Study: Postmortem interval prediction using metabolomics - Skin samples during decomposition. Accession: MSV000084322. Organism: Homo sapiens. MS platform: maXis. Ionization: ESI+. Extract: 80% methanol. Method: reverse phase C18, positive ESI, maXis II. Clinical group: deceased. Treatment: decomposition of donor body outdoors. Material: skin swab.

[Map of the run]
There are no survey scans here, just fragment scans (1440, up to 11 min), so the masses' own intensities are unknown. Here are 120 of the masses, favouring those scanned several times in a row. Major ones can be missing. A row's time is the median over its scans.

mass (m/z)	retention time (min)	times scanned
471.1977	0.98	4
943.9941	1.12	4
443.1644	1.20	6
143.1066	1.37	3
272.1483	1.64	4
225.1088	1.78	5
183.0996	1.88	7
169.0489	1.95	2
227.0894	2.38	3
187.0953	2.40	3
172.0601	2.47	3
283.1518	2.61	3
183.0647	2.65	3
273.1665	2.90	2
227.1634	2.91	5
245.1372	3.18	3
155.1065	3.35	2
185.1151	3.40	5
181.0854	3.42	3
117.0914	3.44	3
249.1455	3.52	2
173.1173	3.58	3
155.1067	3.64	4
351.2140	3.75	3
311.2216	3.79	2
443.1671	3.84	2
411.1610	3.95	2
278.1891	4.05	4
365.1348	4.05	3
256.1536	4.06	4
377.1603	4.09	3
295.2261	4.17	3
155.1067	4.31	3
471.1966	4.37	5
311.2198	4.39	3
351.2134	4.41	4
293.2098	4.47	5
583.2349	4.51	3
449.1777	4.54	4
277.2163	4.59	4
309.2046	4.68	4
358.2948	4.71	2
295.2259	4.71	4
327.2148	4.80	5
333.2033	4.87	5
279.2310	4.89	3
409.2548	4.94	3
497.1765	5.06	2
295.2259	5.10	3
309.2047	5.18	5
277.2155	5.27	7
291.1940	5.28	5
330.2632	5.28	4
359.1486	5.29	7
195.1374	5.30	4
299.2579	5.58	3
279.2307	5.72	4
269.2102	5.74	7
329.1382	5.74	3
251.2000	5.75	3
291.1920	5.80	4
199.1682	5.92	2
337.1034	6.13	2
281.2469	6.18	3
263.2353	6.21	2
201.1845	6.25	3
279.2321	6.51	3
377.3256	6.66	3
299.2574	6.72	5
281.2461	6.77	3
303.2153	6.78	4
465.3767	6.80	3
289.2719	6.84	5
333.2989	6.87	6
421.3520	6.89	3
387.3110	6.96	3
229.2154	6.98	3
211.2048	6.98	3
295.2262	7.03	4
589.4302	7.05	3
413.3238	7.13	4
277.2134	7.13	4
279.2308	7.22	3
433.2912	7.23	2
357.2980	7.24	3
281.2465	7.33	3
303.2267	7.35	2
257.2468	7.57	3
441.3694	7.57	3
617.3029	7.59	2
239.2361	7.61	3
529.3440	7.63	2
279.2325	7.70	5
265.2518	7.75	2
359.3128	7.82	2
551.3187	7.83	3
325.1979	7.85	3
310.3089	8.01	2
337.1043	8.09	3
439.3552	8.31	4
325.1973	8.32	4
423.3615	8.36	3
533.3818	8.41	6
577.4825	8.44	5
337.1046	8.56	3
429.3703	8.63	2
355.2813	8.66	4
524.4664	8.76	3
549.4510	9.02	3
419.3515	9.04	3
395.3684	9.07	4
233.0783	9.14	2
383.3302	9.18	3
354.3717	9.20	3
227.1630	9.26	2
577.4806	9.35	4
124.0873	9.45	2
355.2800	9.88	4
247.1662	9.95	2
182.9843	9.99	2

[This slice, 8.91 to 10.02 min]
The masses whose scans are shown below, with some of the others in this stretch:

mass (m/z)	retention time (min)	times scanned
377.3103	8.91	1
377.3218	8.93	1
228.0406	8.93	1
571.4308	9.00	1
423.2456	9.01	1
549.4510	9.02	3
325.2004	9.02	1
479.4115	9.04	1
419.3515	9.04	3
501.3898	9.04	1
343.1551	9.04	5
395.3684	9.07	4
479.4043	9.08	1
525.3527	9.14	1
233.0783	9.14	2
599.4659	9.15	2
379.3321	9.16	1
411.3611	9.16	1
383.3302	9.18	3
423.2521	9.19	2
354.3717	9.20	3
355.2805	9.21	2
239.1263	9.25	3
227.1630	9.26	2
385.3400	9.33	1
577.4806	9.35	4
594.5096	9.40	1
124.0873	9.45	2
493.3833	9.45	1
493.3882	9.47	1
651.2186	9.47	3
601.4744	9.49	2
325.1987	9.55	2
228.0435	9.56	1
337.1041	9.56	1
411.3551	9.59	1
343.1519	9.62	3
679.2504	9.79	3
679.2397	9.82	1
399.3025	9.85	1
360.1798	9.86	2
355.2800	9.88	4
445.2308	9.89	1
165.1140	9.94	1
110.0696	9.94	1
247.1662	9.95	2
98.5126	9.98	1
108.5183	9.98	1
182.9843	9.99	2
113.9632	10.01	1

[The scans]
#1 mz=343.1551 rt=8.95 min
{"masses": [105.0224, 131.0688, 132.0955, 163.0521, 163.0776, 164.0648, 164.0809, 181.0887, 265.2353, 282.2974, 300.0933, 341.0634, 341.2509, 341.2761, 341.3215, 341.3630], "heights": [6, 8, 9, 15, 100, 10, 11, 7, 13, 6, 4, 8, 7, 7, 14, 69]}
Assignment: Ion formula C20H23O5+; adduct and structure open. This scan alone may not settle the call. Some main peaks are unassigned, so the spectrum may be mixed.

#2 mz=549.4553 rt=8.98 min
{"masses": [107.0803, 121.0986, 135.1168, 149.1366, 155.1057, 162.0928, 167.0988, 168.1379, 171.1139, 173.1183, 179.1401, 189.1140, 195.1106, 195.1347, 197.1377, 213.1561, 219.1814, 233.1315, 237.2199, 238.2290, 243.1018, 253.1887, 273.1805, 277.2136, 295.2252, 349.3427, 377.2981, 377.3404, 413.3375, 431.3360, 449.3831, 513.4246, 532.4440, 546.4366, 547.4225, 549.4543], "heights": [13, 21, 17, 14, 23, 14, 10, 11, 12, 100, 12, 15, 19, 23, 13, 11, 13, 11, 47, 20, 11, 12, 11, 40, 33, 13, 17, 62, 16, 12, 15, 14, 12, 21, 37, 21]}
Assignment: By mass alone: 107.0803 C3H11N2O2+.

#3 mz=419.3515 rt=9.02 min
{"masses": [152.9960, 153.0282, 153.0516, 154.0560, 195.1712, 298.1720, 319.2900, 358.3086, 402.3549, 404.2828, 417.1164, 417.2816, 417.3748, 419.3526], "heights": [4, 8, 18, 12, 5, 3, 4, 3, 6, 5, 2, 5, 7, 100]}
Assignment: Best ion formula, uncertain: C27H47O3+. This scan alone may not settle the call.

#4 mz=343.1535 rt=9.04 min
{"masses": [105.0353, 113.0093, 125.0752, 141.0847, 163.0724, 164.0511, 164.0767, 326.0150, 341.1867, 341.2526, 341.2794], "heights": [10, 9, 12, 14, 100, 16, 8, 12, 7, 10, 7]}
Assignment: Likely Di(propylene glycol) dibenzoate, CC(COCC(C)OC(=O)c1ccccc1)OC(=O)c1ccccc1 (C20H22O5, [M+H]+). Some main peaks are unassigned, so the spectrum may be mixed.

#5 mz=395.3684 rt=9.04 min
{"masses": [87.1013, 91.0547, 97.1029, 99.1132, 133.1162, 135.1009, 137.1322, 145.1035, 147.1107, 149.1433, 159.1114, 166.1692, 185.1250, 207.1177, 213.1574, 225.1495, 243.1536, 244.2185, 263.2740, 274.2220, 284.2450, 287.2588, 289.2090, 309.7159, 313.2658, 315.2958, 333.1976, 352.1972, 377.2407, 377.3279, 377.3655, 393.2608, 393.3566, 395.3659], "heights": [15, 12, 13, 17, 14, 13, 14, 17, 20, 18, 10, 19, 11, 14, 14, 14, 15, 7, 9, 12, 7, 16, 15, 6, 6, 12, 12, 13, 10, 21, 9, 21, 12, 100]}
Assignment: Best ion formula, uncertain: C29H47+. This scan alone may not settle the call. Some main peaks are unassigned, so the spectrum may be mixed.

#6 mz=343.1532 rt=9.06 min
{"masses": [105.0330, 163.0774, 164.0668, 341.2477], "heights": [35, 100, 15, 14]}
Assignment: Best ion formula, uncertain: C20H23O5+. This scan alone may not settle the call. Some main peaks are unassigned, so the spectrum may be mixed.

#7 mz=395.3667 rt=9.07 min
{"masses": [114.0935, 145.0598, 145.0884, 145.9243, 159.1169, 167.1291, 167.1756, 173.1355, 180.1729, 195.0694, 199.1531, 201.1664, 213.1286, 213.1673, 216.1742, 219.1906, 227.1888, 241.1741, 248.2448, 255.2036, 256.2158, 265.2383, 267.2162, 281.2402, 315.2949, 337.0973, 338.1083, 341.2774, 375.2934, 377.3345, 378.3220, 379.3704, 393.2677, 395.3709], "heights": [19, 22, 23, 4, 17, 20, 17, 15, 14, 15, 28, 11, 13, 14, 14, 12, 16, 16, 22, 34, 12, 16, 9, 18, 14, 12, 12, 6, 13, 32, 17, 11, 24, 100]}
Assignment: Best ion formula, uncertain: C29H47+. This scan alone may not settle the call. Some main peaks are unassigned, so the spectrum may be mixed.

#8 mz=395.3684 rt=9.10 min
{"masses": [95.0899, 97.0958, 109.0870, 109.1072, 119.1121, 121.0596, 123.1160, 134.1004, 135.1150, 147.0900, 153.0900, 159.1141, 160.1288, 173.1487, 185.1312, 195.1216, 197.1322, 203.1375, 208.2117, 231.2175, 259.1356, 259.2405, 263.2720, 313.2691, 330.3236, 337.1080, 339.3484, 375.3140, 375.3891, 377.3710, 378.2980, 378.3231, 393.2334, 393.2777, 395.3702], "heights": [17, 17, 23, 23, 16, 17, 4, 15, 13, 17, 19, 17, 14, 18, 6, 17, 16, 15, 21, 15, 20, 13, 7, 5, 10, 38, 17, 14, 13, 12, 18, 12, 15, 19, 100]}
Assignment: Best ion formula, uncertain: C29H47+. This scan alone may not settle the call. Some main peaks are unassigned, so the spectrum may be mixed.

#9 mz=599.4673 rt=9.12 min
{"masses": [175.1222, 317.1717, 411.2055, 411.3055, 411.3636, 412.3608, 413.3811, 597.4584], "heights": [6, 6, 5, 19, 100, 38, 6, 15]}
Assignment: Best ion formula, uncertain: C38H63O5+. This scan alone may not settle the call.
Structure candidates for C38H62O5 [M+H]+, most likely first: CCC(CCC(C)C1CCC2C3C(=O)C=C4CC(OC(=O)CCCCCCCC(=O)O)CCC4(C)C3CCC12C)C(C)C (in silico) (0.10) | something else (0.90)
Assigned peaks: 317.1717 C19H25O4+ | 411.3636 C29H47O+ | 413.3811 C29H49O+

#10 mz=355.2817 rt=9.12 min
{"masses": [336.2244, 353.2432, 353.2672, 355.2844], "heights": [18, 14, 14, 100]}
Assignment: Best ion formula, uncertain: C21H39O4+. This scan alone may not settle the call.

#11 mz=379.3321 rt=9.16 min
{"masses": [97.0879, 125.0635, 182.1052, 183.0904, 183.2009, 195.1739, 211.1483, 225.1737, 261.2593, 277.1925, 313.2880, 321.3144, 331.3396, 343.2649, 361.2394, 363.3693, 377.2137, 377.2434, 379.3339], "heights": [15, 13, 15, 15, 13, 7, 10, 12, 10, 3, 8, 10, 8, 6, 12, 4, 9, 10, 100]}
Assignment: Ranked ion formulas (unconfirmed): C23H43N2O2+ 0.12.

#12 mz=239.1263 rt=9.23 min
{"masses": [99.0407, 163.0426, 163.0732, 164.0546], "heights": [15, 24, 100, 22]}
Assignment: Best ion formula, uncertain: C13H19O4+. This scan alone may not settle the call. Some main peaks are unassigned, so the spectrum may be mixed.

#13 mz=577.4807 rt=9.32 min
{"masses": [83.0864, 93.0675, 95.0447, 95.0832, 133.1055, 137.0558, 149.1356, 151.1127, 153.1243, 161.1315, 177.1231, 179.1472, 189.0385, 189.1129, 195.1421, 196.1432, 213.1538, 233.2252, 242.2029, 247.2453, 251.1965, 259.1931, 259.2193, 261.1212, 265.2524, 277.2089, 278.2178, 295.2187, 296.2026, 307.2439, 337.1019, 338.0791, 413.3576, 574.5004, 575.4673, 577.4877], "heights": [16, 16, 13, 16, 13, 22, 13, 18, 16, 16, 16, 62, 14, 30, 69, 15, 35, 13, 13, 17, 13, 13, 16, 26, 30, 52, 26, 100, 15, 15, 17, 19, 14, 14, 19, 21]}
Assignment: Best ion formula, uncertain: C36H65O5+. This scan alone may not settle the call. Some main peaks are unassigned, so the spectrum may be mixed.

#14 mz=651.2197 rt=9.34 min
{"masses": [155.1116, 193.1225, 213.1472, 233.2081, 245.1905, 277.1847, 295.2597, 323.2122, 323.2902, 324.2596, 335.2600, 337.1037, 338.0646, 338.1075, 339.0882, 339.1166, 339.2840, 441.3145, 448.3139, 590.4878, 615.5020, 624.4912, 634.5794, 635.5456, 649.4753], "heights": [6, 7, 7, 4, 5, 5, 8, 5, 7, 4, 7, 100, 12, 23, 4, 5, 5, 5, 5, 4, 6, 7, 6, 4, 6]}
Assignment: Ion formula C36H36NaO10+; adduct and structure open. This scan alone may not settle the call.
Assigned peaks: 193.1225 C12H17O2+ | 339.0882 C19H15O6+

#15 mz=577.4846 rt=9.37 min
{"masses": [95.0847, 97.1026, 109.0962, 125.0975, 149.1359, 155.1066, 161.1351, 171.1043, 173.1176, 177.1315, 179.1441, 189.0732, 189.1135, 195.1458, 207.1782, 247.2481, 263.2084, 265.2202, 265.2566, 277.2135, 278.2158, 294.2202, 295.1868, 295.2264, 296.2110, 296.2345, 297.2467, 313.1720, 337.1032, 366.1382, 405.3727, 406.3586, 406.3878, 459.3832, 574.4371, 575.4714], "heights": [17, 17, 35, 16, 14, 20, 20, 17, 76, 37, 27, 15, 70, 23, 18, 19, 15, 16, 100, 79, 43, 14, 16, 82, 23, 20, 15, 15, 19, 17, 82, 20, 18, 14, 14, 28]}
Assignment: Best ion formula, uncertain: C36H65O5+. This scan alone may not settle the call.

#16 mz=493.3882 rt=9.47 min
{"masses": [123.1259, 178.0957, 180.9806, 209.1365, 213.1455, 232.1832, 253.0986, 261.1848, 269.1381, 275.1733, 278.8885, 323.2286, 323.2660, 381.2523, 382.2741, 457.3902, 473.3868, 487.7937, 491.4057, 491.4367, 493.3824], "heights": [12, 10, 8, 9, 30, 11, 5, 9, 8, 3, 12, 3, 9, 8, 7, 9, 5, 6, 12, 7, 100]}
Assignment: Best ion formula, uncertain: C28H54NaO5+. This scan alone may not settle the call.

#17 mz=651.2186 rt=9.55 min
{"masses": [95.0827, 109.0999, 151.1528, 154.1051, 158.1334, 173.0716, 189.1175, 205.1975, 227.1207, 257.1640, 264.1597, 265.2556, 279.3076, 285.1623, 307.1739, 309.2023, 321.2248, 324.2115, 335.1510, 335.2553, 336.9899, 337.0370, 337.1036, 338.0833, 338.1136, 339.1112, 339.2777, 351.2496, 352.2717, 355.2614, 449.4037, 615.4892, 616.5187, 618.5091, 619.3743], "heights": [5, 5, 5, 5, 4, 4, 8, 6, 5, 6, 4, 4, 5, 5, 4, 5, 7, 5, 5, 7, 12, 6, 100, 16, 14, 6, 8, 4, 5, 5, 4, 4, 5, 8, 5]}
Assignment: Ion formula C36H36NaO10+; adduct and structure open. This scan alone may not settle the call.
Assigned peaks: 205.1975 C15H25+ | 335.1510 C18H23O6+

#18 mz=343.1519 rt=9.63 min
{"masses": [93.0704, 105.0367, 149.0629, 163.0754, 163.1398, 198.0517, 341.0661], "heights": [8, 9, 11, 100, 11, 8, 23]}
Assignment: Likely Di(propylene glycol) dibenzoate, CC(COCC(C)OC(=O)c1ccccc1)OC(=O)c1ccccc1 (C20H22O5, [M+H]+).
Structure candidates for C20H22O5 [M+H]+, most likely first: Di(propylene glycol) dibenzoate, CC(COCC(C)OC(=O)c1ccccc1)OC(=O)c1ccccc1 (0.82) | something else (0.18)
Assigned peaks: 93.0704 C7H9+ | 163.0754 C10H11O2+ from *CC(C)OC(=O)c1ccccc1

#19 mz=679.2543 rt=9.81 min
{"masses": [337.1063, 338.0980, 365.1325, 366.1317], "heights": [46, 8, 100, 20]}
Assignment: Ranked ion formulas (unconfirmed): C31H44NaO15+ 0.12.

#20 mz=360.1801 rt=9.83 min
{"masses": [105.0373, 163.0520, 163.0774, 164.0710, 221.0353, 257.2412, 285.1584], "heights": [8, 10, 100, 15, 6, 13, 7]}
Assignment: Ion formula C20H26NO5+; adduct and structure open. This scan alone may not settle the call. Some main peaks are unassigned, so the spectrum may be mixed.

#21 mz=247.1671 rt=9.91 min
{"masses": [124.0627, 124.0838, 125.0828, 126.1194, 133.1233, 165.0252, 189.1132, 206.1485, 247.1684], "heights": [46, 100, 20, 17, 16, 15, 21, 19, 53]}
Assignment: Best ion formula, uncertain: C12H19N6+. This scan alone may not settle the call.

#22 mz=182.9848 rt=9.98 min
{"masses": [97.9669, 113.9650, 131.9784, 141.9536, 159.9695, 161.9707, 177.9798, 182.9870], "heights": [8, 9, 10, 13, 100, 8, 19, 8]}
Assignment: Reads as inorganic or metal-containing ion.

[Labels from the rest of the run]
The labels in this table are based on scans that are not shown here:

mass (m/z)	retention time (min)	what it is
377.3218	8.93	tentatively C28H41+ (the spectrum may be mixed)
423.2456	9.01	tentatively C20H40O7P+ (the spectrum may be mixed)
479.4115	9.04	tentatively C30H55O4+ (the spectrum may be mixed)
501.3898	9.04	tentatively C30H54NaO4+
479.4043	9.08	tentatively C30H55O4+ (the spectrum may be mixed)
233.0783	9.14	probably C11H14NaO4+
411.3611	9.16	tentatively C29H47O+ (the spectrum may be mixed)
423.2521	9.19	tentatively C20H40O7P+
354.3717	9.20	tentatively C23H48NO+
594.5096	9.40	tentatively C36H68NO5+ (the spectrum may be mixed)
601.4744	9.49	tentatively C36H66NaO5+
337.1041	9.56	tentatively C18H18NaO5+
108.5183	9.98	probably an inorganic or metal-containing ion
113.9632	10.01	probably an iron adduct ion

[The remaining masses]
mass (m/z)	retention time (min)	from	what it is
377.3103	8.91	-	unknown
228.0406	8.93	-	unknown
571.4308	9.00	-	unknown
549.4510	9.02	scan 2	unknown
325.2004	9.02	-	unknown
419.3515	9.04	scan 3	tentatively C27H47O3+
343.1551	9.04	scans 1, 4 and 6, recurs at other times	likely Di(propylene glycol) dibenzoate, C20H22O5 [M+H]+ (the spectrum may be mixed), usually a lab contaminant (perhaps background, or a peak's tail)
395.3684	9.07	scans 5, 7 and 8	tentatively C29H47+ (the spectrum may be mixed)
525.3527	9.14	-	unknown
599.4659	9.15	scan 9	tentatively C38H63O5+
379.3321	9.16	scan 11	unknown
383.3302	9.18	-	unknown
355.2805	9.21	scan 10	tentatively C21H39O4+
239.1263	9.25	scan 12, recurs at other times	tentatively C13H19O4+ (the spectrum may be mixed) (perhaps background, or a peak's tail)
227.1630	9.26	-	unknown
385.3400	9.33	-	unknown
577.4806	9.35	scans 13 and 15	tentatively C36H65O5+ (the spectrum may be mixed)
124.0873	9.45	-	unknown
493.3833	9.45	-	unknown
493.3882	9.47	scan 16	tentatively C28H54NaO5+
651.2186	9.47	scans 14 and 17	probably C36H36NaO10+
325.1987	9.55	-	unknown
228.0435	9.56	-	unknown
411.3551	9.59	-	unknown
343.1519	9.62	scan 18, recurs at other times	likely Di(propylene glycol) dibenzoate, C20H22O5 [M+H]+, usually a lab contaminant (perhaps background, or a peak's tail)
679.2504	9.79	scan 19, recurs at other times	unknown (perhaps background, or a peak's tail)
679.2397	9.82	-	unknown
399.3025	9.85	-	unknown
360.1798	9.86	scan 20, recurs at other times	probably C20H26NO5+ (the spectrum may be mixed) (perhaps background, or a peak's tail)
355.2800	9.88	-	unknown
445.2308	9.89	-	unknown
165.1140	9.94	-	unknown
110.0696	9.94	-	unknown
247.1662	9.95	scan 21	tentatively C12H19N6+
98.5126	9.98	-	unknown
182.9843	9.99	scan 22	probably an inorganic or metal-containing ion